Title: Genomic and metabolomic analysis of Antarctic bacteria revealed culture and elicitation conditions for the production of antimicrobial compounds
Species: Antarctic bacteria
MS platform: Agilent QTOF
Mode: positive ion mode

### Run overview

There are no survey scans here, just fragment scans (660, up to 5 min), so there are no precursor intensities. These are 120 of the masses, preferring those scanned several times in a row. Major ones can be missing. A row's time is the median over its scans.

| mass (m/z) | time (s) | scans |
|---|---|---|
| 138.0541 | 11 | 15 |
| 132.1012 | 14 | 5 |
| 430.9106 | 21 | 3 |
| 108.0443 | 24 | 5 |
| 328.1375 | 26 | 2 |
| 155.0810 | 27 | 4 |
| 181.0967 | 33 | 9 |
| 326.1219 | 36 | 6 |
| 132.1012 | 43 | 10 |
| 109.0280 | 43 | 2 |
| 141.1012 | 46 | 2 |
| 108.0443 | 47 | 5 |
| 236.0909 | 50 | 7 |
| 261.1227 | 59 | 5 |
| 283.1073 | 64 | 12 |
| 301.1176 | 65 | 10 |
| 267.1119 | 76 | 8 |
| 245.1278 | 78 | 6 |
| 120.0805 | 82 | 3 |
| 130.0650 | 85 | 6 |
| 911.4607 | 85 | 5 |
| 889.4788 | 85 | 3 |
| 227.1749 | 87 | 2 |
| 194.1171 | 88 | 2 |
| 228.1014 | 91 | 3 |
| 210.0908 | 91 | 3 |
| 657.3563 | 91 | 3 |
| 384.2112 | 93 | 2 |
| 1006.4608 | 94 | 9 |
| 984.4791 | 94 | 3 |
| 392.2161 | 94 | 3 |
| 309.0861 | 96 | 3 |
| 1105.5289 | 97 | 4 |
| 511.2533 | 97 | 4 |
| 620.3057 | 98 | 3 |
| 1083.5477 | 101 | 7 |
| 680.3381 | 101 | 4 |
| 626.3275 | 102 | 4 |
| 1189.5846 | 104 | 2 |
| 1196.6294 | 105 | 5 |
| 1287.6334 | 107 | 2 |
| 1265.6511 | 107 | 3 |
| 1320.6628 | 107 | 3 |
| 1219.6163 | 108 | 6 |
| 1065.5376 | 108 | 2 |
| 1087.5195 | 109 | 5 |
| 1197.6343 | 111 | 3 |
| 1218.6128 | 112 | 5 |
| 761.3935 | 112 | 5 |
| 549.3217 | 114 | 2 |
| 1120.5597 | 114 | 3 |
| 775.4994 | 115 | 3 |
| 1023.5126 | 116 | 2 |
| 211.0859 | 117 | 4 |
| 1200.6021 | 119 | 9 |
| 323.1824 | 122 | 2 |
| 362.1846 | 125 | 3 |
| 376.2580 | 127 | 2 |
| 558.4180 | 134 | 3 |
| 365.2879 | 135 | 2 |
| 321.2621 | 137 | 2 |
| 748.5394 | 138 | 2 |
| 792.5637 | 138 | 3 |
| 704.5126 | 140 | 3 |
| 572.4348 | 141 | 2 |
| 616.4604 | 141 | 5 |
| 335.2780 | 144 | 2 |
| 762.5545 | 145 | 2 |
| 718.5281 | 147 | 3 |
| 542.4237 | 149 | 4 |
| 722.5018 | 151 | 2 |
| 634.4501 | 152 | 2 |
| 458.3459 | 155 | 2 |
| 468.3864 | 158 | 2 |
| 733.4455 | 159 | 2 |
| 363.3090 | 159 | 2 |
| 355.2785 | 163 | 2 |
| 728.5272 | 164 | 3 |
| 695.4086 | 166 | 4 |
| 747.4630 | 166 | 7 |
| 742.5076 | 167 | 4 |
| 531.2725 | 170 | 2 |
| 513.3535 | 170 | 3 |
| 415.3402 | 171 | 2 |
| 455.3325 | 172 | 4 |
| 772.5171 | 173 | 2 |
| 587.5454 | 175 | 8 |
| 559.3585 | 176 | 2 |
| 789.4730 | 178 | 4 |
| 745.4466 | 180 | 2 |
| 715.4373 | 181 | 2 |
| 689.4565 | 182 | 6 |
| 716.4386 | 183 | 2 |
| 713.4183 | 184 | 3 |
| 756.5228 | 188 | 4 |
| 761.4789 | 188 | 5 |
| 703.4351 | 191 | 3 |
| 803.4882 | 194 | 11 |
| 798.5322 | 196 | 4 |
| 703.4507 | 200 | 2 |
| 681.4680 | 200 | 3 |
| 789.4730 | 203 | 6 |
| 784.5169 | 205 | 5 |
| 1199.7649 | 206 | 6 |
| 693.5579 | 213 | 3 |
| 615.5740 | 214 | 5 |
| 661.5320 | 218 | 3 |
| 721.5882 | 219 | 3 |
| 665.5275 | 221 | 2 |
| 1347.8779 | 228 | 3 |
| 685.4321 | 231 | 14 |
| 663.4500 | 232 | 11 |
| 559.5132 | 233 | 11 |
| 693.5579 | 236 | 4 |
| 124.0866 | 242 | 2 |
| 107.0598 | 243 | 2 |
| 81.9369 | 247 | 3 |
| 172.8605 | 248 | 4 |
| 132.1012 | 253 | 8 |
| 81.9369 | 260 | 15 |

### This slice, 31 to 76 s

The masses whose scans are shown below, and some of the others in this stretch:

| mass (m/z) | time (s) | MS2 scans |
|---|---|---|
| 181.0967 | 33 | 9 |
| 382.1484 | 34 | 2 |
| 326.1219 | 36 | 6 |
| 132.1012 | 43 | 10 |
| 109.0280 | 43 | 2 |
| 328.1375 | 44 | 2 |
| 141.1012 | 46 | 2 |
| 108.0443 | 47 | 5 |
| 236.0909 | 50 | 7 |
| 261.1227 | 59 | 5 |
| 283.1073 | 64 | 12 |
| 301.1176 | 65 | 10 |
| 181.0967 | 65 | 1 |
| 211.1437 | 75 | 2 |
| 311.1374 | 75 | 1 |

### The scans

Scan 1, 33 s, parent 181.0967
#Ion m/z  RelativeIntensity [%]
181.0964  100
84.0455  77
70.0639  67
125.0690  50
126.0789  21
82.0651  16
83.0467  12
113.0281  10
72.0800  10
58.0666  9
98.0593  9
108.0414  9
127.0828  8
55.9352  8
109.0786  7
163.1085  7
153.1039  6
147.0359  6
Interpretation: Best ion formula, uncertain: C9H13N2O2+. Confidence 0.84.
Annotated peaks: 181.0964 C9H13N2O2+ precursor | 125.0690 C6H9N2O+ loss of C3H4O | 98.0593 C5H8NO+ loss of C4H5NO | 84.0455 C4H6NO+ loss of C5H7NO | 82.0651 C5H8N+ loss of C4H5NO2 | 72.0800 C4H10N+ | 70.0639 C4H8N+ | 58.0666 C3H8N+

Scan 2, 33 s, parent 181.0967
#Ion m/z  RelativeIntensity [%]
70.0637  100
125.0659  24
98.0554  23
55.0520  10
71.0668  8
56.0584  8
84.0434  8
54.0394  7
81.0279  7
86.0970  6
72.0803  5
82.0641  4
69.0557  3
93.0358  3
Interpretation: Composition C9H13N2O2+; not identified further. This scan alone may not settle the call. Confidence 0.97.
Ranked candidates for C9H12N2O2 [M+H]+: CC=C1NC(=O)C2CCCN2C1=O, p=0.16 | other, p=0.84
Annotated peaks: 84.0434 C4H6NO+ loss of C5H7NO | 82.0641 C5H8N+ loss of C4H5NO2 | 72.0803 C4H10N+ | 70.0637 C4H8N+

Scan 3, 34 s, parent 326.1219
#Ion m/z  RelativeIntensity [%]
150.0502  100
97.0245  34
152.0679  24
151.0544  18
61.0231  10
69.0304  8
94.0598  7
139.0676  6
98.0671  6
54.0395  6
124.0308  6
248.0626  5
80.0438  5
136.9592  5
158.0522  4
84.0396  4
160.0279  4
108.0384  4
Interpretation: Composition C15H20NO7+; not identified further. This scan alone may not settle the call. Confidence 0.96.

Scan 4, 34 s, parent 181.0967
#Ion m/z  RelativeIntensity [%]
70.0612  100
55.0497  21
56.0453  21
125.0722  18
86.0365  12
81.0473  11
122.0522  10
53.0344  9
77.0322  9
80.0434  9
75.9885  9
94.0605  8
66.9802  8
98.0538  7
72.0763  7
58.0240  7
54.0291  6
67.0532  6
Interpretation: Best ion formula, uncertain: C9H13N2O2+. Much of the strong signal is not assigned to this ion.

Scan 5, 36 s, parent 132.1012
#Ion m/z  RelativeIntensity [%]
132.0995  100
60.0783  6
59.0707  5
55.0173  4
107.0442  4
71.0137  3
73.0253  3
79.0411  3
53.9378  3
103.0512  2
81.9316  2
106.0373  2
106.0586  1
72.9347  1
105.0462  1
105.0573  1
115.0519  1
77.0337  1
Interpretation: No confident match or formula.

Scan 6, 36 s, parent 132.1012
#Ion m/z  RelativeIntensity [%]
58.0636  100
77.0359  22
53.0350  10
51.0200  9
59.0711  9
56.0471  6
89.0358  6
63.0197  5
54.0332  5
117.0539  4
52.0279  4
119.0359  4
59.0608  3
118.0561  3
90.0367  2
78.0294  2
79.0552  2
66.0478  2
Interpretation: Composition C6H14NO2+; not identified further. This scan alone may not settle the call. Confidence 0.97.
Annotated peaks: 58.0636 C3H8N+ loss of C3H6O2 | 54.0332 C3H4N+

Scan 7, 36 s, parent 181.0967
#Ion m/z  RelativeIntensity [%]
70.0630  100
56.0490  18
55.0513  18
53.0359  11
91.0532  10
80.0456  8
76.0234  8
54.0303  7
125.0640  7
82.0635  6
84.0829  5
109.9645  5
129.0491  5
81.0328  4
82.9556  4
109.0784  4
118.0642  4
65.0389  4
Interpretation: Composition C9H13N2O2+; not identified further. This scan alone may not settle the call. Much of the strong signal is not assigned to this ion.

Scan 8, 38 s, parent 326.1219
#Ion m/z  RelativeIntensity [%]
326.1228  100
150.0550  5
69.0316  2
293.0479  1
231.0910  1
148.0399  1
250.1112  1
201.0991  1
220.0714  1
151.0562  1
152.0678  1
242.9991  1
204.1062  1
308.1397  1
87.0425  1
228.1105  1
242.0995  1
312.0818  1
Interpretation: Composition C15H20NO7+; not identified further. This scan alone may not settle the call. Confidence 0.92.
Annotated peaks: 326.1228 C15H20NO7+ precursor | 242.0995 C11H16NO5+ loss of C4H4O2 | 150.0550 C8H8NO2+ | 148.0399 C8H6NO2+ | 87.0425 C4H7O2+ | 69.0316 C4H5O+

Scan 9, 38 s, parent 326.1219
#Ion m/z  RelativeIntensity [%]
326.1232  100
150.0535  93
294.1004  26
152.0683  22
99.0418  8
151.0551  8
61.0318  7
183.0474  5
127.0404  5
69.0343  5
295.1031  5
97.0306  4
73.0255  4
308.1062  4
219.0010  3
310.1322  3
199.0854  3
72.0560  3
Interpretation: Composition C15H20NO7+; not identified further. This scan alone may not settle the call. Confidence 0.90.
Annotated peaks: 326.1232 C15H20NO7+ precursor | 150.0535 C8H8NO2+ | 69.0343 C4H5O+

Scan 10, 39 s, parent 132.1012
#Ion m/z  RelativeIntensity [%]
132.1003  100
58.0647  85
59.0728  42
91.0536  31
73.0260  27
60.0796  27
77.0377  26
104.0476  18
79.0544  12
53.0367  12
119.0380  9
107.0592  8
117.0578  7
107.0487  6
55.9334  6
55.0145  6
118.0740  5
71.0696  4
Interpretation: Composition C6H14NO2+; not identified further. This scan alone may not settle the call. Confidence 0.97.
Ranked candidates: (2-hydroxy-3-oxopropyl)-trimethylazanium, C[N+](C)(C)CC(O)C=O as [M]+, p=0.16 | Beta-alanine betaine, C[N+](C)(C)CCC(=O)[O-] as [M+H]+, p=0.07 | other, p=0.77
Annotated peaks: 132.1003 C6H14NO2+ precursor | 79.0544 C6H7+ loss of 2 H2O + NH3 | 60.0796 C3H10N+ loss of C3H4O2 | 58.0647 C3H8N+ loss of C3H6O2

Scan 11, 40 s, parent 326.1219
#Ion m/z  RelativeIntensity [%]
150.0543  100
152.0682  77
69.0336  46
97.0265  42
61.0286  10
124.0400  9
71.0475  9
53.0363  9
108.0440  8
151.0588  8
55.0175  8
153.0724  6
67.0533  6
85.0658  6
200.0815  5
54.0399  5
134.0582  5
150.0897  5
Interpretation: Best ion formula, uncertain: C15H20NO7+. This scan alone may not settle the call. Confidence 0.86.
Annotated peaks: 150.0897 C9H12NO+ | 150.0543 C8H8NO2+ | 134.0582 C8H8NO+ | 124.0400 C6H6NO2+ | 108.0440 C6H6NO+ | 97.0265 C5H5O2+ | 85.0658 C5H9O+ | 71.0475 C4H7O+ | 69.0336 C4H5O+ | 67.0533 C5H7+ | 61.0286 C2H5O2+ | 55.0175 C3H3O+

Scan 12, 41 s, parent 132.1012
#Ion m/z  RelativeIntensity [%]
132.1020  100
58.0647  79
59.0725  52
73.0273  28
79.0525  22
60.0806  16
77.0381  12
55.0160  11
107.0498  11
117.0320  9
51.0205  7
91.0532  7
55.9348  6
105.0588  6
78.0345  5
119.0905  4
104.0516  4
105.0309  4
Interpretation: Likely formula C6H13NO2 ([M+H]+, ion C6H14NO2+). Confidence 0.87.
Ranked candidates for C6H13NO2 [M+H]+: Beta-alanine betaine, C[N+](C)(C)CCC(=O)[O-], p=0.54 | other, p=0.46
Annotated peaks: 132.1020 C6H14NO2+ precursor | 79.0525 C6H7+ loss of 2 H2O + NH3 | 73.0273 C3H5O2+ loss of C3H9N | 60.0806 C3H10N+ loss of C3H4O2 | 58.0647 C3H8N+ loss of C3H6O2 | 55.0160 C3H3O+

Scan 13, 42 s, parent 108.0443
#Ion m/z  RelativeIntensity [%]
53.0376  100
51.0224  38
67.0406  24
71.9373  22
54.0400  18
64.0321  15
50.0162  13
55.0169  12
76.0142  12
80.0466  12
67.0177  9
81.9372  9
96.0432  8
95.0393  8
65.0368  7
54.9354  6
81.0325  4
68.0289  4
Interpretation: Likely formula C6H5NO ([M+H]+, ion C6H6NO+). Confidence 0.95.
Ranked candidates for C6H5NO [M+H]+: Pyridine-3-carbaldehyde, O=Cc1cccnc1, p=0.38 | Nitrosobenzene, O=Nc1ccccc1, p=0.18 | Pyridine-4-carbaldehyde, O=Cc1ccncc1, p=0.09 | other, p=0.35
Annotated peaks: 81.0325 C5H5O+ loss of HCN | 67.0177 C4H3O+ loss of C2H3N | 55.0169 C3H3O+ loss of C3H3N | 53.0376 C4H5+ loss of C2HNO | 51.0224 C4H3+ loss of C2H3NO

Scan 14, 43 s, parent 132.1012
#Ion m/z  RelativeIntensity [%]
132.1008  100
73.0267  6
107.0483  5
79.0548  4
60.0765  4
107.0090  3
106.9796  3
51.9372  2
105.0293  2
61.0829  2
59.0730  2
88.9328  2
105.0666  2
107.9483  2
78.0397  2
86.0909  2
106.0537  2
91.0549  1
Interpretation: Best ion formula, uncertain: C6H14NO2+.

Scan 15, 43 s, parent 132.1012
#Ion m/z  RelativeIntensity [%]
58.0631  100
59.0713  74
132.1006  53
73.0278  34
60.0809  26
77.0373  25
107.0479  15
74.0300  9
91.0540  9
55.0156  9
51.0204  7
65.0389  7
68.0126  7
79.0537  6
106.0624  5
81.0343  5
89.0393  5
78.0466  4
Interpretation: Composition C6H14NO2+; not identified further. This scan alone may not settle the call.

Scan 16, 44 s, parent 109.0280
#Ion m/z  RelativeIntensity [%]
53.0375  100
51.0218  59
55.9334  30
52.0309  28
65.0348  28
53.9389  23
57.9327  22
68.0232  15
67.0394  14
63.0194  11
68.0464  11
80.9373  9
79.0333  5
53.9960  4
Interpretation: Likely formula C6H4O2 ([M+H]+, ion C6H5O2+). Confidence 0.90.
Ranked candidates for C6H4O2 [M+H]+: 1,4-benzoquinone, O=C1C=CC(=O)C=C1, p=0.24 | 3-prop-2-enylidene-2,5-dioxabicyclo[2.1.0]pent-1(4)-ene, C=CC=C1OC2=C1O2, p=0.13 | c1cocc2oc-2c1, p=0.09 | other, p=0.54
Annotated peaks: 53.0375 C4H5+ loss of C2O2 | 51.0218 C4H3+ loss of C2H2O2

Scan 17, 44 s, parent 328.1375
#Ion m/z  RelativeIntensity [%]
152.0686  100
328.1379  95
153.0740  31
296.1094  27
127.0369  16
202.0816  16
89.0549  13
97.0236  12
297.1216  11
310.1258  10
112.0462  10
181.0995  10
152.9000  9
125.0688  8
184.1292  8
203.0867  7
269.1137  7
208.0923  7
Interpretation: Neutral losses: H2O to 310.1258, CH4O to 296.1094.

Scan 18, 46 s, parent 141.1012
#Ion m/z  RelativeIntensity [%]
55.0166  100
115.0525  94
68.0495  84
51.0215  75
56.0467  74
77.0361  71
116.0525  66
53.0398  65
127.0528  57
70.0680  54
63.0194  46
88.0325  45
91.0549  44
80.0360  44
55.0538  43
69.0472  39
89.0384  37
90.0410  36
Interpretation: Best ion formula, uncertain: C7H13N2O+. Much of the strong signal is not assigned to this ion.

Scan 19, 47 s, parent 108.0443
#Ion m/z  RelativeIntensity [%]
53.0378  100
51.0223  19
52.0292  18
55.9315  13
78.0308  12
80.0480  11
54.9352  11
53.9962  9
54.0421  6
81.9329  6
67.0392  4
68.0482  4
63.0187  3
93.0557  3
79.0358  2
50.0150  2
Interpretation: Composition C6H6NO+; not identified further. Confidence 1.00.
Annotated peaks: 80.0480 C5H6N+ loss of CO | 53.9962 C2NO+ loss of C4H6 | 53.0378 C4H5+ loss of C2HNO | 51.0223 C4H3+ loss of C2H3NO

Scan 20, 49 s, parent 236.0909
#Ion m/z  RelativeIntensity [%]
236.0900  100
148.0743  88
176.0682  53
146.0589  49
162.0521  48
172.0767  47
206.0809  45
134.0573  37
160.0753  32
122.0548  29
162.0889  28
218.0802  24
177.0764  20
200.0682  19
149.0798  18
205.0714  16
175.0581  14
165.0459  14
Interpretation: Composition C12H14NO4+; not identified further. Confidence 0.95.
Annotated peaks: 236.0900 C12H14NO4+ precursor | 218.0802 C12H12NO3+ loss of H2O | 206.0809 C11H12NO3+ loss of CH2O | 200.0682 C12H10NO2+ loss of 2 H2O | 176.0682 C10H10NO2+ loss of C2H4O2 | 172.0767 C11H10NO+ loss of CH2O2 + H2O | 160.0753 C10H10NO+ loss of C2H4O3 | 148.0743 C9H10NO+ loss of C3H4O3 | 146.0589 C9H8NO+ loss of C3H6O3

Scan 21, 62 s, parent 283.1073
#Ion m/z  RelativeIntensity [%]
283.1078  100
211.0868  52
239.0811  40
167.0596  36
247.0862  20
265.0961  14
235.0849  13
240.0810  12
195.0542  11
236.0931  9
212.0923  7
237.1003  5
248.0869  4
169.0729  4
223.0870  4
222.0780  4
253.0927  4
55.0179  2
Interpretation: Composition C16H15N2O3+; not identified further. Confidence 0.94. Likely class: Harmala alkaloids.
Annotated peaks: 283.1078 C16H15N2O3+ precursor | 265.0961 C16H13N2O2+ loss of H2O | 247.0862 C16H11N2O+ loss of 2 H2O | 239.0811 C14H11N2O2+ loss of C2H4O | 237.1003 C15H13N2O+ loss of CH2O2 | 235.0849 C15H11N2O+ loss of CH4O2 | 223.0870 C14H11N2O+ loss of C2H4O2 | 211.0868 C13H11N2O+ loss of C3H4O2 | 195.0542 C12H7N2O+ loss of C4H8O2 | 167.0596 C11H7N2+ | 55.0179 C3H3O+

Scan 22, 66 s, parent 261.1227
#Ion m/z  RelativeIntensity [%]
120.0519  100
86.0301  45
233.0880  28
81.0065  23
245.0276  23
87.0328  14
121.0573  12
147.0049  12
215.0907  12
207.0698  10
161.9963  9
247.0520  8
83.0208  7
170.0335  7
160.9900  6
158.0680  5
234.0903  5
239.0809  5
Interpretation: Composition C14H17N2O3+; not identified further. This scan alone may not settle the call.

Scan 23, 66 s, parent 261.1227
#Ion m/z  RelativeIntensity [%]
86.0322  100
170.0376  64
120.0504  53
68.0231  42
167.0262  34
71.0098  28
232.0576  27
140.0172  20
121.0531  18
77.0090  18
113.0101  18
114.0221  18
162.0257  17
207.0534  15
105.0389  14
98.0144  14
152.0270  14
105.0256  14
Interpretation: Composition C14H17N2O3+; not identified further. This scan alone may not settle the call. Much of the strong signal is not assigned to this ion.

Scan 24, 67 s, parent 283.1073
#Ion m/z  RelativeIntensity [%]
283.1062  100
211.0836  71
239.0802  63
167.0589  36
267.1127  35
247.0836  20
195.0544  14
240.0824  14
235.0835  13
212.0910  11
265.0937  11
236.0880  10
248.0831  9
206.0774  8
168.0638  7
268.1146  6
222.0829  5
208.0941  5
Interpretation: Likely formula C16H14N2O3 ([M+H]+, ion C16H15N2O3+).

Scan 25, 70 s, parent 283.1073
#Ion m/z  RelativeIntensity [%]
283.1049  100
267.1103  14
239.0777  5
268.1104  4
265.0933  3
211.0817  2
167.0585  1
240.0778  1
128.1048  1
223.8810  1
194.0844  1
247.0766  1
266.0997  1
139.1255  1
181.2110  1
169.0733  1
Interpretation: Composition C16H15N2O3+; not identified further. This scan alone may not settle the call.

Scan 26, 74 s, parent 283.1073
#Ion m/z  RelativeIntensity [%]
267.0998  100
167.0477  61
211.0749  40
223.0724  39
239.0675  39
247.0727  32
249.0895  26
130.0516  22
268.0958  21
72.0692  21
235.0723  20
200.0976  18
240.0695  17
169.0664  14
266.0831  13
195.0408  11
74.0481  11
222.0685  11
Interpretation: Composition C16H15N2O3+; not identified further. This scan alone may not settle the call.

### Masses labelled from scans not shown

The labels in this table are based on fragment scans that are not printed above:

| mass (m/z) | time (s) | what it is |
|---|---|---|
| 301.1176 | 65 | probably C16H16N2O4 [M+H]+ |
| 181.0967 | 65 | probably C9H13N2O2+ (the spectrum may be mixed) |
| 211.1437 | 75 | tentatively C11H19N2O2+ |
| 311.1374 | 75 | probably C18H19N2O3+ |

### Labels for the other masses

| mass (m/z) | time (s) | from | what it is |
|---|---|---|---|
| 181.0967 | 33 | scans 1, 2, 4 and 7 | tentatively C9H13N2O2+ |
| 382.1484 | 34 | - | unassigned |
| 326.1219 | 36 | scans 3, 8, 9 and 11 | probably C15H20NO7+ |
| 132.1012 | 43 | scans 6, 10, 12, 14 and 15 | probably C6H13NO2 [M+H]+ |
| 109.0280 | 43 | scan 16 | probably C6H4O2 [M+H]+ |
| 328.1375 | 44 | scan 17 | unassigned |
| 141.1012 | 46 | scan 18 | tentatively C7H13N2O+ (the spectrum may be mixed) |
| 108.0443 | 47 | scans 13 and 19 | probably C6H5NO [M+H]+ |
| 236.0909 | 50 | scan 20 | C12H14NO4+ |
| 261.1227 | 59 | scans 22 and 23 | probably C14H17N2O3+ |
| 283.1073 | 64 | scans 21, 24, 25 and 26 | probably C16H14N2O3 [M+H]+ |